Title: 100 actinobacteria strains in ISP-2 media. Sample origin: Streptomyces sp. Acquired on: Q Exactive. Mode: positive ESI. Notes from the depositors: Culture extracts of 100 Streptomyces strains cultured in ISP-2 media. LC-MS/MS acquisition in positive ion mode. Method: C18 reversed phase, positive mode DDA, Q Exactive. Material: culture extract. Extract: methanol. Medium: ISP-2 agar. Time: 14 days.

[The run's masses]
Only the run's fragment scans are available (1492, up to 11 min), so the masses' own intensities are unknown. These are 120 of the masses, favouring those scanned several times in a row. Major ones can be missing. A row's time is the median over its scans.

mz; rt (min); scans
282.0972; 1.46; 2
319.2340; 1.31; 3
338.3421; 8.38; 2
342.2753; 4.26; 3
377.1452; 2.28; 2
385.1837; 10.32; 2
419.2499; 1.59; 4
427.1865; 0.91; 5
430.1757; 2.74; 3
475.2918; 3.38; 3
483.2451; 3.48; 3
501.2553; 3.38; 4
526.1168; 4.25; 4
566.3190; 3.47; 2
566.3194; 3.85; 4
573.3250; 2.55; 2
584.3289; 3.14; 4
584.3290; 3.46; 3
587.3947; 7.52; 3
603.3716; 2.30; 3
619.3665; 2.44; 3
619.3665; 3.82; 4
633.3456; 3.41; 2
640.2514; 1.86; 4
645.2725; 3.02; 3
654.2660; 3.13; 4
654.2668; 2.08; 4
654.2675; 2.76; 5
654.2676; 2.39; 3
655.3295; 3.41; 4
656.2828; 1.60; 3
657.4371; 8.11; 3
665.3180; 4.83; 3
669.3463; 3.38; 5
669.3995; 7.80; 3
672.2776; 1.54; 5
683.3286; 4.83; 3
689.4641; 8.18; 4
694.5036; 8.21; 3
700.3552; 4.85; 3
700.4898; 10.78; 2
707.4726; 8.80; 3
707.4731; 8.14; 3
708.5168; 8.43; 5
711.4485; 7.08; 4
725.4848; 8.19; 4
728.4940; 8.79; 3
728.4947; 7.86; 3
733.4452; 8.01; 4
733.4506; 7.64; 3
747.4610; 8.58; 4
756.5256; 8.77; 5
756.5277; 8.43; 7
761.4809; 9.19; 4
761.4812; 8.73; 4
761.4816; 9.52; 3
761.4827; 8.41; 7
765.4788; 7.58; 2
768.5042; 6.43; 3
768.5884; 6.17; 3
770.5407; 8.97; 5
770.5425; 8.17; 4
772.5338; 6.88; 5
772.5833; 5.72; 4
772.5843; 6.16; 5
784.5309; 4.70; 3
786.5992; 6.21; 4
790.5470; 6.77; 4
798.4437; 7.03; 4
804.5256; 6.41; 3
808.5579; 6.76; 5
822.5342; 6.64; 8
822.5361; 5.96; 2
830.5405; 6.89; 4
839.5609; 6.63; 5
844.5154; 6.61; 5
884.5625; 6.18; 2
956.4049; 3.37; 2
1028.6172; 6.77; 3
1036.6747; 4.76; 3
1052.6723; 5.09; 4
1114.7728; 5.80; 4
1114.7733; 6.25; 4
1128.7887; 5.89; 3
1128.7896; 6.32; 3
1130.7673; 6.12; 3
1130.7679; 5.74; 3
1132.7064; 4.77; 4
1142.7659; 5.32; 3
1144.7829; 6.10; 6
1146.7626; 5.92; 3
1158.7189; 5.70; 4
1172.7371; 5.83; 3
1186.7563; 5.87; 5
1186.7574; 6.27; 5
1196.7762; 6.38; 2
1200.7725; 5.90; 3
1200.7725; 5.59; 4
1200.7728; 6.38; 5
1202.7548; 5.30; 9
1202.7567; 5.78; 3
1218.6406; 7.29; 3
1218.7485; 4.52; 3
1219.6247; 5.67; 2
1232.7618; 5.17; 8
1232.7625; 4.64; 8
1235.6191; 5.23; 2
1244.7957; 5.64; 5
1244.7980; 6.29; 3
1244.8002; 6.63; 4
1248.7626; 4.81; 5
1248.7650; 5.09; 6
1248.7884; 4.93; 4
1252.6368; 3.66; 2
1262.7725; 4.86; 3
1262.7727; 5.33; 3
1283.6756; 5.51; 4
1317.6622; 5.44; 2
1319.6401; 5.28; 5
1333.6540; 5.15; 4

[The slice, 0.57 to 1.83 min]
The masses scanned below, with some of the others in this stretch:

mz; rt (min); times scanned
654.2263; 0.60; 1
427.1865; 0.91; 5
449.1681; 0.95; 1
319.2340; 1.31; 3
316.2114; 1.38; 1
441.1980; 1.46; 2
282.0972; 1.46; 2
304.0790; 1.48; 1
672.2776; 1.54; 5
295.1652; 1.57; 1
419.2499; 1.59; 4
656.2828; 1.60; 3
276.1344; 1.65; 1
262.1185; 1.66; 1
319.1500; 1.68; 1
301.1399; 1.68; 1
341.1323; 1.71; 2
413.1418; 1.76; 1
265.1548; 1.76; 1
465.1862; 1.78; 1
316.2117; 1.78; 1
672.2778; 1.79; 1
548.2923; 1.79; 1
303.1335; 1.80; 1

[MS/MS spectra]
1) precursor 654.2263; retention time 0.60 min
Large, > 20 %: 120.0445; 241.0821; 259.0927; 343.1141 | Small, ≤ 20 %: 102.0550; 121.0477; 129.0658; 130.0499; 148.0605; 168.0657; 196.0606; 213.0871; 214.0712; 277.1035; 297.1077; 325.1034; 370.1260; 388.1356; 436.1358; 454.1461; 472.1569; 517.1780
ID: Ion C27H36N5O14+, likely [M+H]+ of C27H35N5O14; structure open. Confidence 0.92. Class: Carboxylic acids and derivatives.
Possible structures for C27H35N5O14 [M+H]+ (probability): Nc1ccc(C(=O)NC(CCC(=O)NC(CCC(=O)NC(CCC(=O)NC(CCC(=O)O)C(=O)O)C(=O)O)C(=O)O)C(=O)O)cc1 (in silico): 0.22; not listed: 0.78

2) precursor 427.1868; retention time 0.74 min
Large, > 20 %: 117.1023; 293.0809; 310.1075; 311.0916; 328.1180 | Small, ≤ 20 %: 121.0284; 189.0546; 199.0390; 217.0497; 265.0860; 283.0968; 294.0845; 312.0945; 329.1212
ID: Assigned product ions: 328.1180 C18H18NO5+, 311.0916 C18H15O5+, 310.1075 C18H16NO4+, 293.0809 C18H13O4+, 265.0860 C17H13O3+, 117.1023 C5H13N2O+. Ion C23H27N2O6+, likely [M+H]+ of C23H26N2O6; structure open. Confidence 0.71.

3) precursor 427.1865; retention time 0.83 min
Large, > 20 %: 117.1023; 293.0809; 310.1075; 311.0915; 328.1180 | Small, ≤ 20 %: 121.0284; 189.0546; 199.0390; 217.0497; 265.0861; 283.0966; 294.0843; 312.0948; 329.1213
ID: Ion C23H27N2O6+, likely [M+H]+ of C23H26N2O6; structure open. Confidence 0.71.

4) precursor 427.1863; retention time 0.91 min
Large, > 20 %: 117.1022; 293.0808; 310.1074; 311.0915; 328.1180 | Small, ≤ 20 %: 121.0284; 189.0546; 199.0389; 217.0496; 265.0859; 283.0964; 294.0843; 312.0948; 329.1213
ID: Assigned ions: 328.1180 C18H18NO5+, 311.0915 C18H15O5+, 310.1074 C18H16NO4+, 293.0808 C18H13O4+. Ion C23H27N2O6+, likely [M+H]+ of C23H26N2O6; structure open. Confidence 0.71.

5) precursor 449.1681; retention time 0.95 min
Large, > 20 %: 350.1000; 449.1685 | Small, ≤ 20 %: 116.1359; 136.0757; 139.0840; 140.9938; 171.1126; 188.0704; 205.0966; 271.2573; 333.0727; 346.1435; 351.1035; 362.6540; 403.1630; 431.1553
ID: This mass peaks at the same time as that of scan 2, and the two masses fit one molecule, C23H26N2O6, as [M+H]+ there and [M+Na]+ here. The ion is then C23H26N2NaO6+.

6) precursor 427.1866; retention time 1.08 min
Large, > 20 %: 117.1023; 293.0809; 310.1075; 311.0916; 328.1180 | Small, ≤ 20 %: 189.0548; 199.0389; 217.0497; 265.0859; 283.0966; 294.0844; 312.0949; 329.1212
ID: Ion C23H27N2O6+, likely [M+H]+ of C23H26N2O6; structure open. Confidence 0.71.

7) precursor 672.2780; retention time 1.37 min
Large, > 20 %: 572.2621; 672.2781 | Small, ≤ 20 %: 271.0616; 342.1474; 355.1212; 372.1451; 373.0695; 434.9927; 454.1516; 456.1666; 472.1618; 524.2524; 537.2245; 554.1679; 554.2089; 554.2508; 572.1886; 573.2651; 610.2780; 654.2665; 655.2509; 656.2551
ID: Precursor loses NH3 to 655.2509, H2O to 654.2665. No formula scored well. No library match.

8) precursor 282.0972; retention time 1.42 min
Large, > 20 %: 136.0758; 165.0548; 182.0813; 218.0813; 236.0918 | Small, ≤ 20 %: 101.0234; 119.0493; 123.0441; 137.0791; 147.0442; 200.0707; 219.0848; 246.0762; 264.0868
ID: Precursor loses H2O to 264.0868, CH2O2 to 236.0918, CH2O2 + H2O to 218.0813. Peaks explained: 218.0813 C12H12NO3+, 165.0548 C9H9O3+, 136.0758 C8H10NO+. Likely O=C(O)CCC(=O)NC(Cc1ccc(O)cc1)C(=O)O (C13H15NO6, [M+H]+). Confidence 0.74. Class: Carboxylic acids and derivatives.
Possible structures for C13H15NO6 [M+H]+ (probability): O=C(O)CCC(=O)NC(Cc1ccc(O)cc1)C(=O)O: 0.74; not listed: 0.26

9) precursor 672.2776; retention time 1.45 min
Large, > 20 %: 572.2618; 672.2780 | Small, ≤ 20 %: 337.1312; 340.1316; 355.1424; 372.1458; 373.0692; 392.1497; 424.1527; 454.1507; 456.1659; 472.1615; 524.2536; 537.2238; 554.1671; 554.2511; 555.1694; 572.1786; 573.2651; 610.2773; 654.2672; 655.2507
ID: Precursor loses NH3 to 655.2507, H2O to 654.2672. No formula scored well. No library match.

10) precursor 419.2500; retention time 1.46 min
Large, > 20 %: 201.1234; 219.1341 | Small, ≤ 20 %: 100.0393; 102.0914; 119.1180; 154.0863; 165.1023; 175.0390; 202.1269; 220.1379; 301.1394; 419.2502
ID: Assigned ions: 301.1394 C13H21N2O6+, 219.1341 C9H19N2O4+, 201.1234 C9H17N2O3+, 165.1023 C9H13N2O+, 154.0863 C8H12NO2+, 100.0393 C4H6NO2+. Tentatively bisucaberin B, NCCCCCN(O)C(=O)CCC(=O)NCCCCCN(O)C(=O)CCC(=O)O (C18H34N4O7, [M+H]+). Confidence 0.53. Class: Fatty Acyls.
Possible structures for C18H34N4O7 [M+H]+ (probability): bisucaberin B, NCCCCCN(O)C(=O)CCC(=O)NCCCCCN(O)C(=O)CCC(=O)O: 0.53; not listed: 0.47

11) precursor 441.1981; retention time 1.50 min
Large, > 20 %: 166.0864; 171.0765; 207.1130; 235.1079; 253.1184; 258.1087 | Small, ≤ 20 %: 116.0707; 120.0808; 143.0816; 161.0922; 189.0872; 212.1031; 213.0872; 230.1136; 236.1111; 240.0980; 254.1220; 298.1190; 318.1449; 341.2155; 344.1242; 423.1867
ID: Ion C19H29N4O8+, likely [M+H]+ of C19H28N4O8; structure open. Confidence 1.00. Class: Polypeptides.
Possible structures for C19H28N4O8 [M+H]+ (probability): CC(O)C(NC(=O)C(N)CO)C(=O)NC(CO)C(=O)NC(Cc1ccccc1)C(=O)O (in silico): 0.10; not listed: 0.90

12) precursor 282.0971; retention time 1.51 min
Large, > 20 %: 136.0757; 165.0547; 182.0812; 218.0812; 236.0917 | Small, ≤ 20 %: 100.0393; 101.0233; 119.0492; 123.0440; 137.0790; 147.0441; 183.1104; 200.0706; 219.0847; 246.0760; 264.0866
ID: Precursor loses H2O to 264.0866, CH2O2 to 236.0917, CH2O2 + H2O to 218.0812. Assigned product ions: 236.0917 C12H14NO4+, 218.0812 C12H12NO3+, 165.0547 C9H9O3+, 136.0757 C8H10NO+. Likely O=C(O)CCC(=O)NC(Cc1ccc(O)cc1)C(=O)O (C13H15NO6, [M+H]+). Confidence 0.74. Class: Carboxylic acids and derivatives.
Possible structures for C13H15NO6 [M+H]+ (probability): O=C(O)CCC(=O)NC(Cc1ccc(O)cc1)C(=O)O: 0.74; not listed: 0.26

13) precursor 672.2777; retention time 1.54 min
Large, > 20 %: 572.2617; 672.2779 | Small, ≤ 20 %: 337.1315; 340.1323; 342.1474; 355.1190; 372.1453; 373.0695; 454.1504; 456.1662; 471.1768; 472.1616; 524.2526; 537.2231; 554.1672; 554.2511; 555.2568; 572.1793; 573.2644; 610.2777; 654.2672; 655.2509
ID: Precursor loses NH3 to 655.2509, H2O to 654.2672. No formula scored well. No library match.

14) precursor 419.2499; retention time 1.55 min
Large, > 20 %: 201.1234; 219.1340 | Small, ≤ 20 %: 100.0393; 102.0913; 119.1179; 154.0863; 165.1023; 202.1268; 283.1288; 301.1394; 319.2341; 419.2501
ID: Tentatively bisucaberin B, NCCCCCN(O)C(=O)CCC(=O)NCCCCCN(O)C(=O)CCC(=O)O (C18H34N4O7, [M+H]+). Confidence 0.57. Class: Fatty Acyls.
Possible structures for C18H34N4O7 [M+H]+ (probability): bisucaberin B, NCCCCCN(O)C(=O)CCC(=O)NCCCCCN(O)C(=O)CCC(=O)O: 0.57; not listed: 0.43

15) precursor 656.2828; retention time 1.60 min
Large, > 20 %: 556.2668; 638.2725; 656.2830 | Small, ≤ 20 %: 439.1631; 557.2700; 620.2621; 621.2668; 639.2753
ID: Precursor loses H2O to 638.2725, 2 H2O to 620.2621. No formula scored well. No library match.

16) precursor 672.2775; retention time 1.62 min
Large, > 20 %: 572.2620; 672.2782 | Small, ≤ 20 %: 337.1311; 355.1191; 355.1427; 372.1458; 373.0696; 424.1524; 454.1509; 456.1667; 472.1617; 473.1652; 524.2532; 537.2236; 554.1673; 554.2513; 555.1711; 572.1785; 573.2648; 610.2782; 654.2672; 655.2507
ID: Precursor loses NH3 to 655.2507, H2O to 654.2672. Ranked ion formulas (unconfirmed): C28H47N3NaO12S+ 0.08. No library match.

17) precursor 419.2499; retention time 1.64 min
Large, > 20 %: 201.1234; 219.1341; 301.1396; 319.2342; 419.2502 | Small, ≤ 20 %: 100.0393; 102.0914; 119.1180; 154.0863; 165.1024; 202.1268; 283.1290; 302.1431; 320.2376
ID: Tentatively bisucaberin B, NCCCCCN(O)C(=O)CCC(=O)NCCCCCN(O)C(=O)CCC(=O)O (C18H34N4O7, [M+H]+). Confidence 0.60. Class: Fatty Acyls.
Possible structures for C18H34N4O7 [M+H]+ (probability): bisucaberin B, NCCCCCN(O)C(=O)CCC(=O)NCCCCCN(O)C(=O)CCC(=O)O: 0.60; not listed: 0.40

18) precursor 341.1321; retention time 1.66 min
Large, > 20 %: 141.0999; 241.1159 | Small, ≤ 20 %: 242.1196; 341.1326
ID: Tentative composition C13H22N2NaO7+. Confidence 0.57.

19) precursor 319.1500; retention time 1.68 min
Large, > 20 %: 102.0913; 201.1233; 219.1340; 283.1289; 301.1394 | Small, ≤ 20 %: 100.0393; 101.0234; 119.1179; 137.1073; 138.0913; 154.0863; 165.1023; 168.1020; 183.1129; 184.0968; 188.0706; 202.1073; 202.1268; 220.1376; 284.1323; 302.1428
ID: Ion C13H23N2O7+, likely [M+H]+ of C13H22N2O7; structure open. Confidence 0.99.
Possible structures for C13H22N2O7 [M+H]+ (probability): O=C(O)CCC(=O)NCCCCCN(O)C(=O)CCC(=O)O (in silico): 0.16; not listed: 0.84

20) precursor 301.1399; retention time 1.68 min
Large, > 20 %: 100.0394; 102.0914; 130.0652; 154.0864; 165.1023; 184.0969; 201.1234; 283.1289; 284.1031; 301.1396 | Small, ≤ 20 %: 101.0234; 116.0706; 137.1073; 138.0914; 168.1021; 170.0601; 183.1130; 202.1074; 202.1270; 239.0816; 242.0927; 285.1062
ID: Elutes with scan 19, and the two masses fit one molecule, C13H22N2O7, as [M+H]+ there and [M+H-H2O]+ here. The ion is then C13H21N2O6+.

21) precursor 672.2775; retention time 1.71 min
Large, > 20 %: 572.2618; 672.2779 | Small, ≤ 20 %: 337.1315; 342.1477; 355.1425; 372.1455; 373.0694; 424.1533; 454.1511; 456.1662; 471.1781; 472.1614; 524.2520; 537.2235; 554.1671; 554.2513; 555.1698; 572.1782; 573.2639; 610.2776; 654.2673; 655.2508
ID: Precursor loses NH3 to 655.2508, H2O to 654.2673. No formula scored well. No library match.

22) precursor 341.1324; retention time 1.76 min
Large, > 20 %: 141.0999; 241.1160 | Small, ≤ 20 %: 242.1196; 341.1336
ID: Elutes with scan 19, and the two masses fit one molecule, C13H22N2O7, as [M+H]+ there and [M+Na]+ here. So this ion is probably C13H22N2NaO7+.

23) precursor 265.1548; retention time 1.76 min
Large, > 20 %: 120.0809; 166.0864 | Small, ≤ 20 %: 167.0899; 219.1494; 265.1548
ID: [M+H]+ of C14H20N2O3; a weak lead is 2-(5-aminopentanoylamino)-3-phenylpropanoic acid, NCCCCC(=O)NC(Cc1ccccc1)C(=O)O or something close to it. Confidence 0.51. Class: Carboxylic acids and derivatives.
Possible structures for C14H20N2O3 [M+H]+ (probability): 2-(5-aminopentanoylamino)-3-phenylpropanoic acid, NCCCCC(=O)NC(Cc1ccccc1)C(=O)O: 0.24; 2-(4-aminopentanoylamino)-3-phenylpropanoic acid, CC(N)CCC(=O)NC(Cc1ccccc1)C(=O)O: 0.11; 2-[(4-amino-2-methylbutanoyl)amino]-3-phenylpropanoic acid, CC(CCN)C(=O)NC(Cc1ccccc1)C(=O)O: 0.04; not listed: 0.61

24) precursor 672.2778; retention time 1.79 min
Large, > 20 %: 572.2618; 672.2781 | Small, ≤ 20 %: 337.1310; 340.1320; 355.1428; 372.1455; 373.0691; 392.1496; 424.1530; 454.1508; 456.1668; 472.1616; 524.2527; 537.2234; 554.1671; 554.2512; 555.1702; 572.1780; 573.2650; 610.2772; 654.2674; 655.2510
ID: Precursor loses NH3 to 655.2510, H2O to 654.2674. No formula scored well. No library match.

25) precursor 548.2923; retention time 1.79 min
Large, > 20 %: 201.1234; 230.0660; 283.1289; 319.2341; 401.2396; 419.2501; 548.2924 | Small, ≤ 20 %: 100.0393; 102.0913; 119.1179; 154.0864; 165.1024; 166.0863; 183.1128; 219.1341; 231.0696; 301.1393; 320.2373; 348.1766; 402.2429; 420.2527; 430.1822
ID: Ion C23H42N5O10+, likely [M+H]+ of C23H41N5O10; structure open. Confidence 0.98. Class: Carboxylic acids and derivatives.
Possible structures for C23H41N5O10 [M+H]+ (probability): NCCCCCN(O)C(=O)CCC(=O)NCCCCCN(O)C(=O)CCC(=O)NC(CCC(=O)O)C(=O)O (in silico): 0.10; not listed: 0.90

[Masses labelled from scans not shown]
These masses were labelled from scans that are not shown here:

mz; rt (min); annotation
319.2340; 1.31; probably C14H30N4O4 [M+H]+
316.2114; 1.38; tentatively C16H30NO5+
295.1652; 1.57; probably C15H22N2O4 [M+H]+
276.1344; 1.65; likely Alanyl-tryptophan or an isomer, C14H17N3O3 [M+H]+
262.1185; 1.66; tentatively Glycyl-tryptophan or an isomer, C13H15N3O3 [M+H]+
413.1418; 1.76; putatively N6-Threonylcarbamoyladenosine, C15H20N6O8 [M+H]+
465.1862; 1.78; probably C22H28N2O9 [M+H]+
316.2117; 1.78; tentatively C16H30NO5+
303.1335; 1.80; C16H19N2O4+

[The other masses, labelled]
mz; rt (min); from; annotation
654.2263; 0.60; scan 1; probably C27H35N5O14 [M+H]+
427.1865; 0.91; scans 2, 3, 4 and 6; probably C23H26N2O6 [M+H]+
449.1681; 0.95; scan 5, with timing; probably [M+Na]+ of the molecule that gives 427.1865 (C23H26N2O6)
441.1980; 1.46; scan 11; probably C19H28N4O8 [M+H]+
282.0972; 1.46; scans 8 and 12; likely O=C(O)CCC(=O)NC(Cc1ccc(O)cc1)C(=O)O, C13H15NO6 [M+H]+
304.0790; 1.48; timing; probably [M+Na]+ of the molecule that gives 282.0972 (likely O=C(O)CCC(=O)NC(Cc1ccc(O)cc1)C(=O)O)
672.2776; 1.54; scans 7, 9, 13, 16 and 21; not assigned
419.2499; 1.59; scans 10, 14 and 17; tentatively bisucaberin B, C18H34N4O7 [M+H]+
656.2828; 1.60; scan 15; not assigned
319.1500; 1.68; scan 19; probably C13H22N2O7 [M+H]+
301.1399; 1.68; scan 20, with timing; probably [M+H-H2O]+ of the molecule that gives 319.1500 (C13H22N2O7)
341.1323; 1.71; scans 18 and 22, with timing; probably [M+Na]+ of the molecule that gives 319.1500 (C13H22N2O7)
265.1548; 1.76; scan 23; tentatively 2-(5-aminopentanoylamino)-3-phenylpropanoic acid or an isomer, C14H20N2O3 [M+H]+
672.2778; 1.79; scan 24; not assigned
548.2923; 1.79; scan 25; probably C23H41N5O10 [M+H]+

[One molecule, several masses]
- At 0.91 min, 2 masses probably come from one molecule, C23H26N2O6: 427.1865 [M+H]+ and 449.1681 [M+Na]+.
- At 1.46 min, 2 masses probably come from one molecule, likely O=C(O)CCC(=O)NC(Cc1ccc(O)cc1)C(=O)O (C13H15NO6): 282.0972 [M+H]+ and 304.0790 [M+Na]+.
- At 1.68 min, 3 masses probably come from one molecule, C13H22N2O7: 319.1500 [M+H]+, 341.1323 [M+Na]+ and 301.1399 [M+H-H2O]+.